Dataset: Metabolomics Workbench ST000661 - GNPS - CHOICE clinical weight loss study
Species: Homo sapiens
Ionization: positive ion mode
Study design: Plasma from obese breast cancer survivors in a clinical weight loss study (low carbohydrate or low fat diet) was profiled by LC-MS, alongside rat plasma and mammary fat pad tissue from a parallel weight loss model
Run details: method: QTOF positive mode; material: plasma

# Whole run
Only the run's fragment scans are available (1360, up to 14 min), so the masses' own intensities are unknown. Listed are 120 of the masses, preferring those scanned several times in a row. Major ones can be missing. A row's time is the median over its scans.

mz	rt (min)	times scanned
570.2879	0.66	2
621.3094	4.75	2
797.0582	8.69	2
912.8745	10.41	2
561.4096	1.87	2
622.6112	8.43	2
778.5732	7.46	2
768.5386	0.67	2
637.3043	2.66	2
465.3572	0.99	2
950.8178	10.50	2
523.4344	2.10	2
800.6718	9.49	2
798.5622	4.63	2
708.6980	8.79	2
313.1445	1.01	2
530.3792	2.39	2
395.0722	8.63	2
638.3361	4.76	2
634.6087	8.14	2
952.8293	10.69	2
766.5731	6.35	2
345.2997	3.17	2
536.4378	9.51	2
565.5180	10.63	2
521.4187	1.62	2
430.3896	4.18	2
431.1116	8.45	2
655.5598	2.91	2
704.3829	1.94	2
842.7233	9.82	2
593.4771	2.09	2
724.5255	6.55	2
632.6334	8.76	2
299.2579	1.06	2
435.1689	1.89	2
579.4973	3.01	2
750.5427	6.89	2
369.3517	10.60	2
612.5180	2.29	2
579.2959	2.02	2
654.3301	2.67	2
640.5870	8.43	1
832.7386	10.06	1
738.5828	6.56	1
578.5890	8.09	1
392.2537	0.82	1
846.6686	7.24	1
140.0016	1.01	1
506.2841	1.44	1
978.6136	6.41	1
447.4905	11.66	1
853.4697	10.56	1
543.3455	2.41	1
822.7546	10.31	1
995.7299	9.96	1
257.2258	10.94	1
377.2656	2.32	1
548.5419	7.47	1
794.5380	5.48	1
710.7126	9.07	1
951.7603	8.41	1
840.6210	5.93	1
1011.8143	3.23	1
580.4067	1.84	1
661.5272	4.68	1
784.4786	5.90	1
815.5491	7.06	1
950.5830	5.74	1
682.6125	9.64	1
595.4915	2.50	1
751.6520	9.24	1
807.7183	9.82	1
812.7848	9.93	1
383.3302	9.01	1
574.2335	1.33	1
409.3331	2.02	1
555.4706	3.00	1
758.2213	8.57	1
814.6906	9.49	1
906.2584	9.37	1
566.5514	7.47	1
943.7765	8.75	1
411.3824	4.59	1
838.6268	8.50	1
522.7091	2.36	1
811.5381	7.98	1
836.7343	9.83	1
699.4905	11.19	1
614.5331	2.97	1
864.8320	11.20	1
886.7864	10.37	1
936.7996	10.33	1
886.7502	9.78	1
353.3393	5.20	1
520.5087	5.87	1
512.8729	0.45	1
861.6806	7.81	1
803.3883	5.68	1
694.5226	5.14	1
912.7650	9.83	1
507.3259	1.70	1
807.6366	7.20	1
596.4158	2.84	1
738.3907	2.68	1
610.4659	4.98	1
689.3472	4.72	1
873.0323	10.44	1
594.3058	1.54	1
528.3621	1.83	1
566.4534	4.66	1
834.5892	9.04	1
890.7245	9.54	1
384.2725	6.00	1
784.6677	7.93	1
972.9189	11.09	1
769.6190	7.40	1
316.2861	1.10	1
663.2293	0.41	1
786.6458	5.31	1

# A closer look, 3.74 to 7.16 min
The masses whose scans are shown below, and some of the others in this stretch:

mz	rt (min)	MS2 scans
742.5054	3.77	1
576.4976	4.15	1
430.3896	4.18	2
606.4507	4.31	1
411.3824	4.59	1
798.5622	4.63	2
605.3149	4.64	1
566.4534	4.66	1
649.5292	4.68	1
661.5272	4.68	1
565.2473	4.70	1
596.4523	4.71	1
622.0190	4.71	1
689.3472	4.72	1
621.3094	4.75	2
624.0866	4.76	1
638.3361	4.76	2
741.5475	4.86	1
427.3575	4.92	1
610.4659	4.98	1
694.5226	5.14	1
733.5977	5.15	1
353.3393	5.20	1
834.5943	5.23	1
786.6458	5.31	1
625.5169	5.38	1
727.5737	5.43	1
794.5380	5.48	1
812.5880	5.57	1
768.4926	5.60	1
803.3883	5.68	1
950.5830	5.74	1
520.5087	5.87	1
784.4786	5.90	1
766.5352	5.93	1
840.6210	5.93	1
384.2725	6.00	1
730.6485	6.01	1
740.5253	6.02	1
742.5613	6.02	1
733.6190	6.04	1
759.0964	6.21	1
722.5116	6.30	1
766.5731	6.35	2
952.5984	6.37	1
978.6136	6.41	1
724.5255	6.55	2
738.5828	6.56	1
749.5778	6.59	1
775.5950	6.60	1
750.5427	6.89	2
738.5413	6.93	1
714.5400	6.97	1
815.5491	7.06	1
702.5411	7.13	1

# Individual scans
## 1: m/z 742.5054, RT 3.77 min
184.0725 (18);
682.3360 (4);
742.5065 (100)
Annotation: Tentative composition C40H73NO9P+. This scan alone may not settle the call. Confidence 0.71.

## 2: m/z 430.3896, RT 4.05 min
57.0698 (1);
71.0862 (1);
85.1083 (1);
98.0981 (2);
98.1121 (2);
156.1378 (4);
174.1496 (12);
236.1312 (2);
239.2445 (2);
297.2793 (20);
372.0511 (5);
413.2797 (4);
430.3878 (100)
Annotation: Tentative composition C25H52NO4+. This scan alone may not settle the call. Confidence 0.69.
Fragment ions:
430.3878 C25H52NO4+ precursor
297.2793 C19H37O2+
174.1496 C9H20NO2+
156.1378 C9H18NO+
71.0862 C5H11+

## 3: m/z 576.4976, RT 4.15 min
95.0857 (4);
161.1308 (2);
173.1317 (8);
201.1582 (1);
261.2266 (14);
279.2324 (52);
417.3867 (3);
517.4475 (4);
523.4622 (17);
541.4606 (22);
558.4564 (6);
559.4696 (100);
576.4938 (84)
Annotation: Candidate ion formulas, none certain: C34H67NNaO4+, score 0.11. Neutral losses: H2O + NH3 to 541.4606.

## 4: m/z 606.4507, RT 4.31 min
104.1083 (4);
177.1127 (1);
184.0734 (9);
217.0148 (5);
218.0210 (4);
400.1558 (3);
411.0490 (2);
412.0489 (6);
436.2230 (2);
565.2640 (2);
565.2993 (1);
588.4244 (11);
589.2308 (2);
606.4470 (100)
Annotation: Fragments are those of a lysophosphatidylcholine. Mass fits LPC 24:1, C32H64NO7P, as [M+H]+.
Fragment ions:
606.4470 C32H65NO7P+ precursor
218.0210 C7H9NO5P+
184.0734 C5H15NO4P+

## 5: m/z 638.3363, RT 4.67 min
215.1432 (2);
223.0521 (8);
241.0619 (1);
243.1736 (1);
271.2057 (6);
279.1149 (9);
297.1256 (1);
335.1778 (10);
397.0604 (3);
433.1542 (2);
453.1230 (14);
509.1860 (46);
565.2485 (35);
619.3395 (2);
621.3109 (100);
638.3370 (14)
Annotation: Tentative composition C33H54NO7P2+. Confidence 0.59.
Ranked candidates for C33H50O7P2 [M+NH4]+:
39% CC(C)(C)c1ccc(OP2OCC3(CO2)COP(=O)(Oc2ccc(C(C)(C)C)cc2C(C)(C)C)OC3)c(C(C)(C)C)c1
61% something else
Fragment ions:
638.3370 C33H54NO7P2+ precursor
621.3109 C33H51O7P2+
565.2485 C29H43O7P2+
509.1860 C25H35O7P2+
453.1230 C21H27O7P2+
335.1778 C19H28O3P+
279.1149 C15H20O3P+
271.2057 C19H27O+
223.0521 C11H12O3P+

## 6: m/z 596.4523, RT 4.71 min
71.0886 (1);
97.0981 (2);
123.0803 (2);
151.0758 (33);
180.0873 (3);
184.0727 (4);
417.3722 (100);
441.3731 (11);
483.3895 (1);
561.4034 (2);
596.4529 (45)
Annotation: C34H62NO7+; most likely C34H58O7 as [M+NH4]+. No structure assigned. Confidence 0.96. Class: Prenol lipids.
Ranked candidates for C34H58O7 [M+NH4]+:
8% Cc1c(OC2OC(CO)C(O)C(O)C2O)cc2c(c1C)OC(C)(CCCC(C)CCCC(C)CCCC(C)C)CC2 (in silico)
5% Cc1c(C)c2c(c(C3OC(CO)C(O)C(O)C3O)c1O)CCC(C)(CCCC(C)CCCC(C)CCCC(C)C)O2
87% something else
Fragment ions:
596.4529 C34H62NO7+ precursor
417.3722 C28H49O2+
151.0758 C9H11O2+

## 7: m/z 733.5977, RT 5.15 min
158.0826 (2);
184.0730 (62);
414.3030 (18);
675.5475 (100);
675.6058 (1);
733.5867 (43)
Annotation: Candidate ion formulas, none certain: C44H82N2O4P+, score 0.09.

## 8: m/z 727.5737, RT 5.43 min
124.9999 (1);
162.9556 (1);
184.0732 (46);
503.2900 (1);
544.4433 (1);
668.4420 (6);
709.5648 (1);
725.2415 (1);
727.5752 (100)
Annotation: SM 36:3;O2, C41H79N2O6P, [M+H]+; sphingomyelin by its class-specific fragments.
Fragment ions:
727.5752 C41H80N2O6P+ precursor
184.0732 C5H15NO4P+

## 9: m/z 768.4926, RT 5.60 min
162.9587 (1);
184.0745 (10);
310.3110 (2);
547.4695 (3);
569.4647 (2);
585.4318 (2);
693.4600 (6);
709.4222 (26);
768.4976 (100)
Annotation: Neutral losses: C3H9N to 709.4222, C2H5NO2 to 693.4600.

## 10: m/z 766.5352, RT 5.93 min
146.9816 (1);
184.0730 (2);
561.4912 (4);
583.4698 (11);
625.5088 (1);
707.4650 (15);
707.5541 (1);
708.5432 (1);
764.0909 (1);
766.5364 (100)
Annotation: Ion formula C41H78NNaO8P+; adduct and structure open. Confidence 0.98. Class: Glycerophospholipids.
Fragment ions:
766.5364 C41H78NNaO8P+ precursor
707.4650 C38H69NaO8P+
146.9816 C2H5NaO4P+

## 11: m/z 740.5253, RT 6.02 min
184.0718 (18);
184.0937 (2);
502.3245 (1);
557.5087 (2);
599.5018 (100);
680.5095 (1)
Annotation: Ion formula C41H75NO8P+; adduct and structure open.

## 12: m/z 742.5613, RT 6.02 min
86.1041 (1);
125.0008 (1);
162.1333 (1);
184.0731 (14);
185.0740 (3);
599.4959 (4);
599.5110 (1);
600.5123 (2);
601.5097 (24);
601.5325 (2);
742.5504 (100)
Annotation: Tentative composition C42H79NO7P+. The selected precursor is its M+2 isotope peak. Confidence 0.74.

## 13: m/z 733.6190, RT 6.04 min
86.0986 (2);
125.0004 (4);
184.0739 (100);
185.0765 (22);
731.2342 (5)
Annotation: [M+H]+ of SM 36:0;O2, C41H85N2O6P (rule-based lipid annotation).
Fragment ions:
184.0739 C5H15NO4P+

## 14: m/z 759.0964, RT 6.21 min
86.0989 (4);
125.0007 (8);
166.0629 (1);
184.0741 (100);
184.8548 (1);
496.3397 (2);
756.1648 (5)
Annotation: Candidate ion formulas, none certain: C35H28KO17+, score 0.13.

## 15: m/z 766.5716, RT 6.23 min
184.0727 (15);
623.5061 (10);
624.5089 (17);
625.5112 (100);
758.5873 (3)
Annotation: Tentative composition C44H81NO7P+. Confidence 0.82. Class: Glycerophospholipids.
Fragment ions:
623.5061 C41H67O4+

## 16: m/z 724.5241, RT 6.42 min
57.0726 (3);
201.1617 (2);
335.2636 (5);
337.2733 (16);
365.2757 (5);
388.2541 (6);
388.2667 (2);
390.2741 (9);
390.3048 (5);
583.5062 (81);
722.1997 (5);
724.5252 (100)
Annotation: Tentative composition C41H75NO7P+. This scan alone may not settle the call.

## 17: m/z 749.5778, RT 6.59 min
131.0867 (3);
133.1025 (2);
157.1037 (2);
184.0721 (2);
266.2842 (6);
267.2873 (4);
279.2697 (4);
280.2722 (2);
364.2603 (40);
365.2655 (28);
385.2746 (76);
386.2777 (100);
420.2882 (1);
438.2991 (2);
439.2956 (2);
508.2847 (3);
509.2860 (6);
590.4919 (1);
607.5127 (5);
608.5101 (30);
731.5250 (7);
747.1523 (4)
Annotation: Candidate ion formulas, none certain: C40H82N2O8P+, score 0.10.

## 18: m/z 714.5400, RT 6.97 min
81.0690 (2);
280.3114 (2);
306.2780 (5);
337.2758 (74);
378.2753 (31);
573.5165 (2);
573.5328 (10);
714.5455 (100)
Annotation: Ion formula C40H77NO7P+; adduct and structure open. Confidence 0.99. Class: Glycerophospholipids.
Fragment ions:
714.5455 C40H77NO7P+ precursor
337.2758 C21H37O3+

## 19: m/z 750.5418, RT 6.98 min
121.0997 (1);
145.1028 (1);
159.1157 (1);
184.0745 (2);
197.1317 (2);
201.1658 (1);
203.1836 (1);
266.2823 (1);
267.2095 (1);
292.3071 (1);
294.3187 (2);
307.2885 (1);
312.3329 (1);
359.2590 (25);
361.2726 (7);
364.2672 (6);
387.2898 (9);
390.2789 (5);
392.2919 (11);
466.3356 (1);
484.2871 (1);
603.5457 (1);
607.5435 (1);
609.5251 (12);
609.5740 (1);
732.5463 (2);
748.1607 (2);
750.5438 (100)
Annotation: Ion formula C43H77NO7P+; adduct and structure open. Confidence 1.00. Class: Glycerophospholipids.
Fragment ions:
750.5438 C43H77NO7P+ precursor
609.5251 C41H69O3+
392.2919 C20H43NO4P+
387.2898 C25H39O3+
359.2590 C23H35O3+
184.0745 C5H15NO4P+

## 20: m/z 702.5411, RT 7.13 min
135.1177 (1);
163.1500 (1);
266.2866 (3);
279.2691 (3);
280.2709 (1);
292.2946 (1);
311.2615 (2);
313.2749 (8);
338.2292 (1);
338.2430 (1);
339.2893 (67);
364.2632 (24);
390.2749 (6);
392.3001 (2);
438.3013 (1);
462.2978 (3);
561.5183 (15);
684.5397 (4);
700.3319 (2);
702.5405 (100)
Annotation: Level 3: C39H76NO7P | [M+H]+ | PE O-34:2 or isomer. Belongs to ether phosphatidylethanolamine.
Fragment ions:
702.5405 C39H77NO7P+ precursor
339.2893 C21H39O3+
313.2749 C19H37O3+
135.1177 C10H15+

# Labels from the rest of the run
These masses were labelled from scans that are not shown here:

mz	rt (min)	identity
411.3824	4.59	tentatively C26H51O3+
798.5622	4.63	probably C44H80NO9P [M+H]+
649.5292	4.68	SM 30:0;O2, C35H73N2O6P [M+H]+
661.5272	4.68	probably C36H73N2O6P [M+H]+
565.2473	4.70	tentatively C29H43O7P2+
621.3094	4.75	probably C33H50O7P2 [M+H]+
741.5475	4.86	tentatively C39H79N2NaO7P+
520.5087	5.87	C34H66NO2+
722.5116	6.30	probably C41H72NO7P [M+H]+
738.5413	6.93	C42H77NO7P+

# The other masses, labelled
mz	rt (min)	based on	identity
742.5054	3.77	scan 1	tentatively C40H73NO9P+
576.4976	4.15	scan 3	not assigned
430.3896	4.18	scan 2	tentatively C25H52NO4+
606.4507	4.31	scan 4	LPC 24:1, C32H64NO7P [M+H]+
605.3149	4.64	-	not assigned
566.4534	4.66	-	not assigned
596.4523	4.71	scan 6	probably C34H58O7 [M+NH4]+
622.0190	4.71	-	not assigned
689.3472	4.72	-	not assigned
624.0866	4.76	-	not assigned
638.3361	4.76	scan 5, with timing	probably [M+NH4]+ of the molecule that gives 621.3094 (C33H50O7P2)
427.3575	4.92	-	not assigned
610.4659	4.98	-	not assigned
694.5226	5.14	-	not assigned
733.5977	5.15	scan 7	not assigned
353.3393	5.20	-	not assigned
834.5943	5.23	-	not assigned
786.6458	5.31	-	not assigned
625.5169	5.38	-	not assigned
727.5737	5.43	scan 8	SM 36:3;O2, C41H79N2O6P [M+H]+
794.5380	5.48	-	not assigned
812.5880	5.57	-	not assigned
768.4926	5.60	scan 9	not assigned
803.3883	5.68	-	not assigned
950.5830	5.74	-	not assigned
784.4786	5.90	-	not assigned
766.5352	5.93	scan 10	C41H78NNaO8P+
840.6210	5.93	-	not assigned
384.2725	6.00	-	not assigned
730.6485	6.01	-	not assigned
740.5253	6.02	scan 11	probably C41H75NO8P+
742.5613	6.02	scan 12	perhaps an isotope peak of C42H79NO7P+
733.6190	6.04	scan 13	SM 36:0;O2, C41H85N2O6P [M+H]+
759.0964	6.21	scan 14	not assigned
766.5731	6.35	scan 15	tentatively C44H81NO7P+
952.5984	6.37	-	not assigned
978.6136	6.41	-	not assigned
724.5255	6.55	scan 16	tentatively C41H75NO7P+
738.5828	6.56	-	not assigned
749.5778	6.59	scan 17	not assigned
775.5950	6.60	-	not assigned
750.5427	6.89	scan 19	C43H77NO7P+
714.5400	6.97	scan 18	C40H77NO7P+
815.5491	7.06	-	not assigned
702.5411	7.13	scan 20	tentatively PE O-34:2 or an isomer, C39H76NO7P [M+H]+

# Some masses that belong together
- At 4.75 min, 2 masses probably come from one molecule, C33H50O7P2: 621.3094 [M+H]+ and 638.3361 [M+NH4]+.